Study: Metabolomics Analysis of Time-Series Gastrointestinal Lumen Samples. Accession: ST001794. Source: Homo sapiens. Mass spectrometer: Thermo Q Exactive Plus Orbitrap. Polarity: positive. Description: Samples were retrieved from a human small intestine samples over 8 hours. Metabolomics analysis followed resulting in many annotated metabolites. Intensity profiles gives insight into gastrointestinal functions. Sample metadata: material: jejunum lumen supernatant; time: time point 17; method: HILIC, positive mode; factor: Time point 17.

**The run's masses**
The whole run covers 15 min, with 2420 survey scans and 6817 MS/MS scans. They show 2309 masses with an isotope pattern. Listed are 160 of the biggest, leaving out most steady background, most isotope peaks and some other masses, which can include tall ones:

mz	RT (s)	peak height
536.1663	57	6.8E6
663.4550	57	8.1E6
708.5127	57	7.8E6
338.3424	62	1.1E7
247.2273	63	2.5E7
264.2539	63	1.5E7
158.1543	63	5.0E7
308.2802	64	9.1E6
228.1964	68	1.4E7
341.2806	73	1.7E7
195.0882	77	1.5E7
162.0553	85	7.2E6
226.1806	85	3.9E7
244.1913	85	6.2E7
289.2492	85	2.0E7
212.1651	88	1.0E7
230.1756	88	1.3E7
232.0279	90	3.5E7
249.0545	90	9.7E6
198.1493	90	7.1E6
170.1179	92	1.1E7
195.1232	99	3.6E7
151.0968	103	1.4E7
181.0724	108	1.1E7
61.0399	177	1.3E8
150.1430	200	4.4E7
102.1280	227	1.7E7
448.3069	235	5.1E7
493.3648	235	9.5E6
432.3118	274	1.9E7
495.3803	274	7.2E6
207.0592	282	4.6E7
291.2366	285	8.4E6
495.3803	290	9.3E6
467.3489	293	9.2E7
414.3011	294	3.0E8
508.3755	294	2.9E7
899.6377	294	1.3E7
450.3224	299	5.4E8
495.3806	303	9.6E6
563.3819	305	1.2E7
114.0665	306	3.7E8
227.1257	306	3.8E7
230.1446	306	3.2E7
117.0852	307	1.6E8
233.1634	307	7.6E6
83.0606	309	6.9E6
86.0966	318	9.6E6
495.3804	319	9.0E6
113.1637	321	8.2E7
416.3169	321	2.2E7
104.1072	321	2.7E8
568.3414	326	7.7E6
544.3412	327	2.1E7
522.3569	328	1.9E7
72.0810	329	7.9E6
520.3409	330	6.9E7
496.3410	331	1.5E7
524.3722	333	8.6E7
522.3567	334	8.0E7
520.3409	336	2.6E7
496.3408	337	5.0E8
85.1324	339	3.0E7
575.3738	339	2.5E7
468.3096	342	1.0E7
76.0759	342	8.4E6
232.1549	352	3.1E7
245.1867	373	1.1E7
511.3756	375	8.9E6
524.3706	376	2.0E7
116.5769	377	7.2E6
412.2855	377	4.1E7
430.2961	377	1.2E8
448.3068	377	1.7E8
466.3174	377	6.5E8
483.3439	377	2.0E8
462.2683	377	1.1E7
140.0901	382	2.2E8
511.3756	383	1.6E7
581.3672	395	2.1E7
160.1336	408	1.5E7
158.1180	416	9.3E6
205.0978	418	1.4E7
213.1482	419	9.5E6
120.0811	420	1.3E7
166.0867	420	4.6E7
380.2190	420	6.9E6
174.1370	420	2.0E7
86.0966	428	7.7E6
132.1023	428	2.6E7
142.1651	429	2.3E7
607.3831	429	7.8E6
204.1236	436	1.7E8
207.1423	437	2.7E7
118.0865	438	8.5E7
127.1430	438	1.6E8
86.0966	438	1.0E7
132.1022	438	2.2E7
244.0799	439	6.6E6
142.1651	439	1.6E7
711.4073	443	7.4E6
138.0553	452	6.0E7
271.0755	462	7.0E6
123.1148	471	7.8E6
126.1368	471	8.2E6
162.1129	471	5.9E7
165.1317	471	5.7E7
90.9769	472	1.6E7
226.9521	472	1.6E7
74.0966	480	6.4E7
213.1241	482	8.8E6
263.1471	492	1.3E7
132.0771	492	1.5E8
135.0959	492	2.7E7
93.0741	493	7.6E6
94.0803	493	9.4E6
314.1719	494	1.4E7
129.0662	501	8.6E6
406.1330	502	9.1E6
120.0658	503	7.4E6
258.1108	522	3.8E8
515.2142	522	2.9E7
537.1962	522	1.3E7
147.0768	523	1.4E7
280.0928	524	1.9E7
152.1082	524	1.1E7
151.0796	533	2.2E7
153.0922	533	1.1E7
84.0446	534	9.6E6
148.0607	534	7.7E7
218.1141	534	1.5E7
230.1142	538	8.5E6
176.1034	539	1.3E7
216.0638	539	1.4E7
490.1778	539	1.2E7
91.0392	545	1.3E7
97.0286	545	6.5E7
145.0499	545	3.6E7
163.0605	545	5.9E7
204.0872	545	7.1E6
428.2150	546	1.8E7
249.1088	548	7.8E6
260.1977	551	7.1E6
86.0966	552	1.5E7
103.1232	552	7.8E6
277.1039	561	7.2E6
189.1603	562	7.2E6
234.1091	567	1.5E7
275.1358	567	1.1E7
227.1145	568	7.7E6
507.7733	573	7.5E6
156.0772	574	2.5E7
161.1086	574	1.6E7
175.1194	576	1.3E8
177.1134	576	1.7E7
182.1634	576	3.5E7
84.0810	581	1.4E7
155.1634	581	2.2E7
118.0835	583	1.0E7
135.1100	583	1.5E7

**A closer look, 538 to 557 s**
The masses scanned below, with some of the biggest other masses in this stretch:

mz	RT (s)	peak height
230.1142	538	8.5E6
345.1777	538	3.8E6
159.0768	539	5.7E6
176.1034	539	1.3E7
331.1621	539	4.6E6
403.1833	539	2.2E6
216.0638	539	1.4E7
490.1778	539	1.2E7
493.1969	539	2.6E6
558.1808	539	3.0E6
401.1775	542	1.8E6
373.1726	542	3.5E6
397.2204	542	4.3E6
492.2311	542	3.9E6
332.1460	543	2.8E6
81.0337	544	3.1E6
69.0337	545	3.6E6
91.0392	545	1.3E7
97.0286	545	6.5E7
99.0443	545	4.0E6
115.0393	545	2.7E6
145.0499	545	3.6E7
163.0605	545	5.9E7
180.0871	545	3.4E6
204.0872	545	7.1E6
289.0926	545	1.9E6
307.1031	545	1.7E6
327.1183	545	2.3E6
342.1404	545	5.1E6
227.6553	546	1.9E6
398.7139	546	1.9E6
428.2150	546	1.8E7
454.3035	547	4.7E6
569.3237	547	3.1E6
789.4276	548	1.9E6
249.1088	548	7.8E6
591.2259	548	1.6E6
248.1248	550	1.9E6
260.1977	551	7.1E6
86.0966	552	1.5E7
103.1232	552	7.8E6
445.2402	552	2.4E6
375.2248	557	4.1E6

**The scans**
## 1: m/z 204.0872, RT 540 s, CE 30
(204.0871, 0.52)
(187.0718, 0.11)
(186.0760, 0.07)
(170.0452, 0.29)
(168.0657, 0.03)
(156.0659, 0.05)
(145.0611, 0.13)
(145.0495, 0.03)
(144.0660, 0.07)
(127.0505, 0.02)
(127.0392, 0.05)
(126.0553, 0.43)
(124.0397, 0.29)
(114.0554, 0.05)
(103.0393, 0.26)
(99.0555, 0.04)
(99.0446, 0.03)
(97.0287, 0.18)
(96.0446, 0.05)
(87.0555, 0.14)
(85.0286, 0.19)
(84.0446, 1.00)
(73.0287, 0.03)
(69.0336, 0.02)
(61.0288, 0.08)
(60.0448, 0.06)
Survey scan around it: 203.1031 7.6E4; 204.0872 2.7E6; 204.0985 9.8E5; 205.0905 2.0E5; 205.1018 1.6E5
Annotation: The ion is C8H14NO5+.
Peak formulas, by exact mass: 204.0871: precursor | 186.0760: C8H12NO4+ | 170.0452: C7H8NO4+ | 156.0659: C7H10NO3+ | 144.0660: C6H10NO3+ | 127.0392: C6H7O3+ | 126.0553: C6H8NO2+ | 124.0397: C6H6NO2+ | 114.0554: C5H8NO2+ | 103.0393: C4H7O3+ | 97.0287: C5H5O2+ | 96.0446: C5H6NO+ | 85.0286: C4H5O2+ | 84.0446: C4H6NO+ | 61.0288: C2H5O2+ | 60.0448: C2H6NO+

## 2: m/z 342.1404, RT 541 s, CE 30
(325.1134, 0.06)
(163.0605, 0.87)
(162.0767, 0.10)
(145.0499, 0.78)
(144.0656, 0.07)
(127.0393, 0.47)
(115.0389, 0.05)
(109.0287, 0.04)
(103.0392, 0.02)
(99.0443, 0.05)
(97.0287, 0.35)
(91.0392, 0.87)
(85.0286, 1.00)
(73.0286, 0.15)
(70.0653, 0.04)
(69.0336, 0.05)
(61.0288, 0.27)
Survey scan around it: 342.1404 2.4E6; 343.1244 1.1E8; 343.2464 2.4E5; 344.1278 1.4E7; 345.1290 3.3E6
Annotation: Low-mass fragments fit 163.0605 C6H11O5+, 162.0767 C6H12NO4+, 145.0499 C6H9O4+, 144.0656 C6H10NO3+, 127.0393 C6H7O3+, 115.0389 C5H7O3+, 97.0287 C5H5O2+, 91.0392 C3H7O3+, 85.0286 C4H5O2+, 73.0286 C3H5O2+, 61.0288 C2H5O2+. Commonly read as 163.0605 (hexose oxonium), though other structures fit. Formula: undetermined. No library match.

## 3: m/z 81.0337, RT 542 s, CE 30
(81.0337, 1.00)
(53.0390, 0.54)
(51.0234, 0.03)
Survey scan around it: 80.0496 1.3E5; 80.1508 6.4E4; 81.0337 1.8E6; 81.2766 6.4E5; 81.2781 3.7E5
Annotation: The ion is C5H5O+.
Peak formulas, by exact mass: 81.0337: precursor | 53.0390: C4H5+ | 51.0234: C4H3+

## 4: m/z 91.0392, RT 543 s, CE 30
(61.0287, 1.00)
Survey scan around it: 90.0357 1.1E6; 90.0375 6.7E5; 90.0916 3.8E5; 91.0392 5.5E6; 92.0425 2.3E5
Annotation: The ion is C3H7O3+.
Peak formulas, by exact mass: 61.0287: C2H5O2+
Possible structures for C3H6O3 [M+H]+ (probability): 0.11 Dihydroxyacetone, O=C(CO)CO | 0.89 not listed

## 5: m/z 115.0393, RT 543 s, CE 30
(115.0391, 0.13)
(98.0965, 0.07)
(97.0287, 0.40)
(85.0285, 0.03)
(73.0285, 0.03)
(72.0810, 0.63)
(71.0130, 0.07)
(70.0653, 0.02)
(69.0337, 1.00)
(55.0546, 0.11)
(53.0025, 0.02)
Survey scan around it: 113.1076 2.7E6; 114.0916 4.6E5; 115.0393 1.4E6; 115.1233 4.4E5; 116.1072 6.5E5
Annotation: The ion is C5H7O3+.
Peak formulas, by exact mass: 115.0391: precursor | 97.0287: C5H5O2+ | 71.0130: C3H3O2+ | 69.0337: C4H5O+

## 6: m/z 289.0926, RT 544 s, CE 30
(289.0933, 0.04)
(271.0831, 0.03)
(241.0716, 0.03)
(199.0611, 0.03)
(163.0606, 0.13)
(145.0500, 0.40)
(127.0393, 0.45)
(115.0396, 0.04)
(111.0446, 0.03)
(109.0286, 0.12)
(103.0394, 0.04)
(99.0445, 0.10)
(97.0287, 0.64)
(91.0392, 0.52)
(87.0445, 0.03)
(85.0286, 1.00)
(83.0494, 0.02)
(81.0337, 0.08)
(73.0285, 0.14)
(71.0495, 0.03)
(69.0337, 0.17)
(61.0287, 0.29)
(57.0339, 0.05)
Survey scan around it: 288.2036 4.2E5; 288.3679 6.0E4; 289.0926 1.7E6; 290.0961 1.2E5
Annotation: The ion is C12H17O8+.
Peak formulas, by exact mass: 289.0933: precursor | 163.0606: C6H11O5+ | 145.0500: C6H9O4+ | 127.0393: C6H7O3+ | 109.0286: C6H5O2+ | 99.0445: C5H7O2+ | 97.0287: C5H5O2+ | 91.0392: C3H7O3+ | 85.0286: C4H5O2+ | 81.0337: C5H5O+ | 73.0285: C3H5O2+ | 69.0337: C4H5O+ | 61.0287: C2H5O2+ | 57.0339: C3H5O+

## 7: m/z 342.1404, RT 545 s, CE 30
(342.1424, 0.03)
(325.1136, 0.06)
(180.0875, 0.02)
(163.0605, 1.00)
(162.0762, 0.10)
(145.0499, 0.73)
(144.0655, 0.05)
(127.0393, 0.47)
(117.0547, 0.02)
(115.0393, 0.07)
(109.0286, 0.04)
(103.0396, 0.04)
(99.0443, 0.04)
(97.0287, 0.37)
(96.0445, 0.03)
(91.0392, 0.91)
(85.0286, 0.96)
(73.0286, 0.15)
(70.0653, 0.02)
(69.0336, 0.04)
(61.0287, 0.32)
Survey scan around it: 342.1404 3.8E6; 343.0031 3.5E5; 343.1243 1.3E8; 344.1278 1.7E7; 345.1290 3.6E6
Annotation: The ion is C12H24NO10+.
Peak formulas, by exact mass: 342.1424: precursor | 325.1136: C12H21O10+ | 163.0605: C6H11O5+ | 162.0762: C6H12NO4+ | 145.0499: C6H9O4+ | 127.0393: C6H7O3+ | 115.0393: C5H7O3+ | 97.0287: C5H5O2+ | 91.0392: C3H7O3+ | 85.0286: C4H5O2+ | 73.0286: C3H5O2+ | 69.0336: C4H5O+ | 61.0287: C2H5O2+

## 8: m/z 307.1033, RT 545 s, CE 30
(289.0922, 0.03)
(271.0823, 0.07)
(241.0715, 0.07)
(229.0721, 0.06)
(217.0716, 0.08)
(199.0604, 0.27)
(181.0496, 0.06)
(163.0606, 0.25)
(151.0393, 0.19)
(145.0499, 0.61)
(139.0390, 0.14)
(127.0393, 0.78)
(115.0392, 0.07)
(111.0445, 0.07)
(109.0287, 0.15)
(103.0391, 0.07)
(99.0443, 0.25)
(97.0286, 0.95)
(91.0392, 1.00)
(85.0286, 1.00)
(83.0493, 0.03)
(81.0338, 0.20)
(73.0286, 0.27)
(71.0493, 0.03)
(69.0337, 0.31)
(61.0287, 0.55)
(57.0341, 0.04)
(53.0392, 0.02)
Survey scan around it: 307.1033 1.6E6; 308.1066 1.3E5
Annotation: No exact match. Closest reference: Melibiose, OCC1OC(OCC2OC(O)C(O)C(O)C2O)C(O)C(O)C1O ([M+H-H2O]+ 325.1129), shifted by -18.0106 (-H2O). Ion formula C12H19O9+. The scaffold is a hypothesis.
Peak formulas, by exact mass: 163.0606: C6H11O5+ | 145.0499: C6H9O4+ | 127.0393: C6H7O3+ | 115.0392: C5H7O3+ | 109.0287: C6H5O2+ | 103.0391: C4H7O3+ | 99.0443: C5H7O2+ | 97.0286: C5H5O2+ | 91.0392: C3H7O3+ | 85.0286: C4H5O2+ | 81.0338: C5H5O+ | 73.0286: C3H5O2+ | 71.0493: C4H7O+ | 69.0337: C4H5O+ | 61.0287: C2H5O2+ | 57.0341: C3H5O+ | 53.0392: C4H5+

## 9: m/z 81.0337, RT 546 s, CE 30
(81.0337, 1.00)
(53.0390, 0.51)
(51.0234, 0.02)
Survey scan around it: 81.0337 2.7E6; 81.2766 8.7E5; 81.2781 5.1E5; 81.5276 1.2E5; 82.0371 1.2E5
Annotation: Comes out with scan 8, which has this ion among its fragments, so it may be a piece broken off in the ion source. Without that clue: The ion is C5H5O+.
Peak formulas, by exact mass: 81.0337: precursor | 53.0390: C4H5+ | 51.0234: C4H3+

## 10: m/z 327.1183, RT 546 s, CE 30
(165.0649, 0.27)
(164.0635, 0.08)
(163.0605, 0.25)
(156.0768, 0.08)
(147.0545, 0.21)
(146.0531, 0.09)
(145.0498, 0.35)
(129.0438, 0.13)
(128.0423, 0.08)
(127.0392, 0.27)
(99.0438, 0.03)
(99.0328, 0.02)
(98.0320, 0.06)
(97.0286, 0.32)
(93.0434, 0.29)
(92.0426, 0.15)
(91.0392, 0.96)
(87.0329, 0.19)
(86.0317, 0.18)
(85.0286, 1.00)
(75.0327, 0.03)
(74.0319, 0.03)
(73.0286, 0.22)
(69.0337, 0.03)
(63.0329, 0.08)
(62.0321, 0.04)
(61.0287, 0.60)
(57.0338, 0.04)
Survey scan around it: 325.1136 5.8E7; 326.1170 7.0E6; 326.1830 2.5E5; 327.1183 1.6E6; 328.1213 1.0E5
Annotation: Losses from the precursor: C6H10O5 to 165.0649, C6H12O6 to 147.0545. Low-mass fragments fit 163.0605 C6H11O5+, 156.0768 C6H10N3O2+, 145.0498 C6H9O4+, 127.0392 C6H7O3+, 97.0286 C5H5O2+, 91.0392 C3H7O3+, 85.0286 C4H5O2+, 73.0286 C3H5O2+, 61.0287 C2H5O2+. Commonly read as 163.0605 (hexose oxonium), though other structures fit. Candidate ion formulas, none certain: C8H20N6O6P+, score 0.24. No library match.

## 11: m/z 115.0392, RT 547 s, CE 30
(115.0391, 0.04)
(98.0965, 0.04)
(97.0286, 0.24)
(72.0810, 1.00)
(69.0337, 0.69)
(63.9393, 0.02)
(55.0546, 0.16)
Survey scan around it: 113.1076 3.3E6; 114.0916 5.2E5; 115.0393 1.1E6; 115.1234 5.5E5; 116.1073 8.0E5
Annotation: The ion is C5H7O3+.
Peak formulas, by exact mass: 115.0391: precursor | 97.0286: C5H5O2+ | 69.0337: C4H5O+

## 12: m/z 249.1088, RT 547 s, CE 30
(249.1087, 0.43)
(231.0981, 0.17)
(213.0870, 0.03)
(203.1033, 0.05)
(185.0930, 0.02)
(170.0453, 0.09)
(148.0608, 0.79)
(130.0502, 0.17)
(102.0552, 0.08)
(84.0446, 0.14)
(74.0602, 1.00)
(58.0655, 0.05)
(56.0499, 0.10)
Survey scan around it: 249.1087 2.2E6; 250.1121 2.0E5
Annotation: The ion is C9H17N2O6+. Likely class: Carboxylic acids and derivatives.
Peak formulas, by exact mass: 249.1087: precursor | 231.0981: C9H15N2O5+ | 203.1033: C8H15N2O4+ | 170.0453: C7H8NO4+ | 148.0608: C5H10NO4+ | 130.0502: C5H8NO3+ | 102.0552: C4H8NO2+ | 84.0446: C4H6NO+ | 74.0602: C3H8NO+ | 58.0655: C3H8N+ | 56.0499: C3H6N+

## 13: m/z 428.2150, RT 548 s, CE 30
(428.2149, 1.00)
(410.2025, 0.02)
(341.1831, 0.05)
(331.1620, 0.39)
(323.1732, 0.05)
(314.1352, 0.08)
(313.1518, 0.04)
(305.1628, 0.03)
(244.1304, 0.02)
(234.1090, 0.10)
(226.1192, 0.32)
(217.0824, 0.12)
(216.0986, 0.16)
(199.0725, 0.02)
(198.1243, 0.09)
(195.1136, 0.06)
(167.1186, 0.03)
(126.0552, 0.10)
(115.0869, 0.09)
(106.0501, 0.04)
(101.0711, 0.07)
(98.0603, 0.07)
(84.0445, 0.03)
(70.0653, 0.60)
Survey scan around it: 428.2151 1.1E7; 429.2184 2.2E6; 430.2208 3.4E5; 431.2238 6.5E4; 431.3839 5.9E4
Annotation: Ion C18H30N5O7+, likely [M+H]+ of C18H29N5O7; structure open. Likely class: Polypeptides.
Peak formulas, by exact mass: 428.2149: precursor | 341.1831: C15H25N4O5+ | 331.1620: C13H23N4O6+ | 314.1352: C13H20N3O6+ | 313.1518: C13H21N4O5+ | 244.1304: C10H18N3O4+ | 234.1090: C8H16N3O5+ | 226.1192: C10H16N3O3+ | 217.0824: C8H13N2O5+ | 216.0986: C8H14N3O4+ | 198.1243: C9H16N3O2+ | 195.1136: C10H15N2O2+ | 167.1186: C9H15N2O+ | 126.0552: C6H8NO2+ | 115.0869: C5H11N2O+ | 106.0501: C3H8NO3+ | 101.0711: C4H9N2O+ | 98.0603: C5H8NO+ | 84.0445: C4H6NO+ | 70.0653: C4H8N+
Possible structures for C18H29N5O7 [M+H]+ (probability): 0.22 NC(=O)CCC(NC(=O)C1CCCN1C(=O)C1CCCN1)C(=O)NC(CO)C(=O)O (in silico) | 0.78 not listed

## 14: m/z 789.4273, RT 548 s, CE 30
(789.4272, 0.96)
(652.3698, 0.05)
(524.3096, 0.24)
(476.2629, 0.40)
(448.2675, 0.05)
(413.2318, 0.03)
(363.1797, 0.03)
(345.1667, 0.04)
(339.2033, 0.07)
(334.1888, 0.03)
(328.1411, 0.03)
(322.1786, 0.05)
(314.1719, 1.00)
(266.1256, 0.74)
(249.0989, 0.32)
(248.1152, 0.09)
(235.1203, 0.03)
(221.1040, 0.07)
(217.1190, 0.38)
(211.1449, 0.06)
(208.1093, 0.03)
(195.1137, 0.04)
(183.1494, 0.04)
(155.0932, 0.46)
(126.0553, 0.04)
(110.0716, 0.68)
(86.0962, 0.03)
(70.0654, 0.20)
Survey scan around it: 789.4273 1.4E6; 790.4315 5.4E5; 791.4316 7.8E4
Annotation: Best ion formula, uncertain: C36H57N10O10+.
Peak formulas, by exact mass: 789.4272: precursor | 476.2629: C22H34N7O5+ | 339.2033: C16H27N4O4+ | 322.1786: C17H20N7+ | 314.1719: C14H24N3O5+ | 266.1256: C11H16N5O3+ | 249.0989: C11H13N4O3+ | 248.1152: C11H14N5O2+ | 221.1040: C10H13N4O2+ | 217.1190: C9H17N2O4+ | 211.1449: C11H19N2O2+ | 195.1137: C10H15N2O2+ | 155.0932: C6H11N4O+ | 110.0716: C5H8N3+ | 70.0654: C4H8N+
Possible structures for C36H56N10O10 [M+H]+ (probability): 0.08 CC(C)CC(NC(=O)C1CCCN1C(=O)C(CCC(N)=O)NC(=O)C(N)Cc1cnc[nH]1)C(=O)N1CCCC1C(=O)N1CCCC1C(=O)NC(C(=O)O)C(C)O (in silico) | 0.03 CCC(C)C(NC(=O)C1CCCN1C(=O)C(CCC(N)=O)NC(=O)C(N)Cc1cnc[nH]1)C(=O)N1CCCC1C(=O)N1CCCC1C(=O)NC(C(=O)O)C(C)O (in silico) | 0.89 not listed

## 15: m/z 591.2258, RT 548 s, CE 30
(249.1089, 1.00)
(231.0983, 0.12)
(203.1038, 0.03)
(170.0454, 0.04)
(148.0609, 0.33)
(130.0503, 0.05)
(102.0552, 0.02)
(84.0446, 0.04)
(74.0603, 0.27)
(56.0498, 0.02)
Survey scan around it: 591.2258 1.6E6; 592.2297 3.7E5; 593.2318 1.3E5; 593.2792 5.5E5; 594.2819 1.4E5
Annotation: Best ion formula, uncertain: C21H39N2O17+.
Peak formulas, by exact mass: 249.1089: C9H17N2O6+ | 231.0983: C9H15N2O5+ | 148.0609: C5H10NO4+ | 130.0503: C5H8NO3+ | 74.0603: C3H8NO+

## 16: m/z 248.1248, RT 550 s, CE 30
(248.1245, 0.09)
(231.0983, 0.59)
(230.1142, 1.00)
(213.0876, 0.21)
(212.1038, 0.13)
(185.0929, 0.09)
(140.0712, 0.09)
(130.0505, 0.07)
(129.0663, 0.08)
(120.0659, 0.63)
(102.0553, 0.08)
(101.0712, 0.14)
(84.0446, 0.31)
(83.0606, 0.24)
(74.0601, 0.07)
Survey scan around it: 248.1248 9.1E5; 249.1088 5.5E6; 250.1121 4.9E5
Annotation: Tentatively Glutaminyl-threonine, CC(O)C(NC(=O)C(N)CCC(N)=O)C(=O)O or a related isomer (C9H17N3O5, [M+H]+). Likely class: Carboxylic acids and derivatives.
Peak formulas, by exact mass: 248.1245: precursor | 231.0983: C9H15N2O5+ | 230.1142: C9H16N3O4+ | 213.0876: C9H13N2O4+ | 212.1038: C9H14N3O3+ | 185.0929: C8H13N2O3+ | 140.0712: C7H10NO2+ | 130.0505: C5H8NO3+ | 129.0663: C5H9N2O2+ | 120.0659: C4H10NO3+ | 102.0553: C4H8NO2+ | 101.0712: C4H9N2O+ | 84.0446: C4H6NO+ | 83.0606: C4H7N2+ | 74.0601: C3H8NO+

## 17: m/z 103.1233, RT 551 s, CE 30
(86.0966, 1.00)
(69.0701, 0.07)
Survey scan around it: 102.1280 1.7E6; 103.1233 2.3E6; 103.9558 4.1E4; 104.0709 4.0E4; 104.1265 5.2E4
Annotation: Best structure, with high confidence: Cadaverine, NCCCCCN (C5H14N2, [M+H]+). Likely class: Organonitrogen compounds.
Peak formulas, by exact mass: 86.0966: C5H12N+
Possible structures for C5H14N2 [M+H]+ (probability): 0.91 Cadaverine, NCCCCCN | 0.09 not listed

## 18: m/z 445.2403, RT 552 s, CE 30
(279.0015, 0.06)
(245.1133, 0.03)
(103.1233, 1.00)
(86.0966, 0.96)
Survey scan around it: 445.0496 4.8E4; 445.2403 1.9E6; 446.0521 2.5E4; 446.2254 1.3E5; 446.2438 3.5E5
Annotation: Low-mass fragments fit 103.1233 C5H15N2+, 86.0966 C5H12N+. Commonly read as 86.0966 (leucine or isoleucine immonium), though other structures fit. Candidate ion formulas, none certain: C30H29N4+, score 0.43. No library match.

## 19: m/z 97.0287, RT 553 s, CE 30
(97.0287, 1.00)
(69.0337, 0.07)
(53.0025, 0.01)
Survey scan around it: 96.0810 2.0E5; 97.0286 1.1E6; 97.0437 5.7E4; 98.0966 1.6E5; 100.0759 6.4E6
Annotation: Ion C5H5O2+, likely [M+H]+ of C5H4O2; structure open.
Peak formulas, by exact mass: 97.0287: precursor | 69.0337: C4H5O+ | 53.0025: C3HO+
Possible structures for C5H4O2 [M+H]+ (probability): 0.14 4-Pyrone, O=c1ccocc1 | 0.05 2,5-dioxabicyclo[4.1.0]hepta-1(6),3-diene, C1=COC2=C(C2)O1 | 0.81 not listed

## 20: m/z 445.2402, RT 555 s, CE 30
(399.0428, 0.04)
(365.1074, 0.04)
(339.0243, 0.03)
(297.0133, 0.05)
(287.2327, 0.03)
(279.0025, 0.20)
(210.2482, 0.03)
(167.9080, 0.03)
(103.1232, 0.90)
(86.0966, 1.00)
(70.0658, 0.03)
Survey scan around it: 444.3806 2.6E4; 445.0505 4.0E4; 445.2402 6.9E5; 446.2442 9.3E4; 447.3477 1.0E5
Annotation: Best ion formula, uncertain: C18H33N6O7+. This ion alone may not settle the call.
Peak formulas, by exact mass: 103.1232: C5H15N2+ | 86.0966: C5H12N+

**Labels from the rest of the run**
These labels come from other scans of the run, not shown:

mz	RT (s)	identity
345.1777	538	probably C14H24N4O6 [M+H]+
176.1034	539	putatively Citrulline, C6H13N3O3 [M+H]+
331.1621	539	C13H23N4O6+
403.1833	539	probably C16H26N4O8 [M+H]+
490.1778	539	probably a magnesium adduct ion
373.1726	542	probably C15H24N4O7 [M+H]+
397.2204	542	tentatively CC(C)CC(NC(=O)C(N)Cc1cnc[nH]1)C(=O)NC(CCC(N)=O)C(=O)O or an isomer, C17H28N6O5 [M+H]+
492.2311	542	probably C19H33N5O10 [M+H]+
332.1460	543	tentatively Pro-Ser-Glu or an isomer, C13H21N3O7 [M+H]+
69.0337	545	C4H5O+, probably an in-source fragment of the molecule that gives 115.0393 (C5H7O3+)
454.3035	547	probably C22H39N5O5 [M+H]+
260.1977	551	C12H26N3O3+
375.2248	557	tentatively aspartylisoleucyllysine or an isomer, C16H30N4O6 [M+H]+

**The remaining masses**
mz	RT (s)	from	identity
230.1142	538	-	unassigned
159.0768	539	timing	probably [M+H-NH3]+ of the molecule that gives 176.1034 (putatively Citrulline)
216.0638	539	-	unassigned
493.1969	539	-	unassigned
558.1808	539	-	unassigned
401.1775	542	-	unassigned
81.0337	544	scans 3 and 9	C5H5O+
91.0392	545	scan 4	C3H7O3+
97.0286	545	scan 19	probably C5H4O2 [M+H]+
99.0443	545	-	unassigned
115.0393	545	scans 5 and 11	C5H7O3+
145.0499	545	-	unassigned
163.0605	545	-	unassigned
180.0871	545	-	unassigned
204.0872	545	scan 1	C8H14NO5+
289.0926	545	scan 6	C12H17O8+
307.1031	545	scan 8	C12H19O9+
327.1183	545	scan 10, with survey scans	probably an isotope peak of 325.1137
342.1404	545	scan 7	C12H24NO10+
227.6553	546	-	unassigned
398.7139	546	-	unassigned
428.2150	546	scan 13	probably C18H29N5O7 [M+H]+
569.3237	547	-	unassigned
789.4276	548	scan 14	tentatively C36H57N10O10+
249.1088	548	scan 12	C9H17N2O6+
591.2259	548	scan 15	tentatively C21H39N2O17+
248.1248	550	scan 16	tentatively Glutaminyl-threonine or an isomer, C9H17N3O5 [M+H]+
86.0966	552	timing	probably [M+H-NH3]+ of the molecule that gives 103.1232 (Cadaverine)
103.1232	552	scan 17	Cadaverine, C5H14N2 [M+H]+
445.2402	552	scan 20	tentatively C18H33N6O7+

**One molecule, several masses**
- At 539 s, 2 masses probably come from one molecule, putatively Citrulline (C6H13N3O3): 176.1034 [M+H]+ and 159.0768 [M+H-NH3]+.
- At 552 s, 2 masses probably come from one molecule, Cadaverine (C5H14N2): 103.1232 [M+H]+ and 86.0966 [M+H-NH3]+.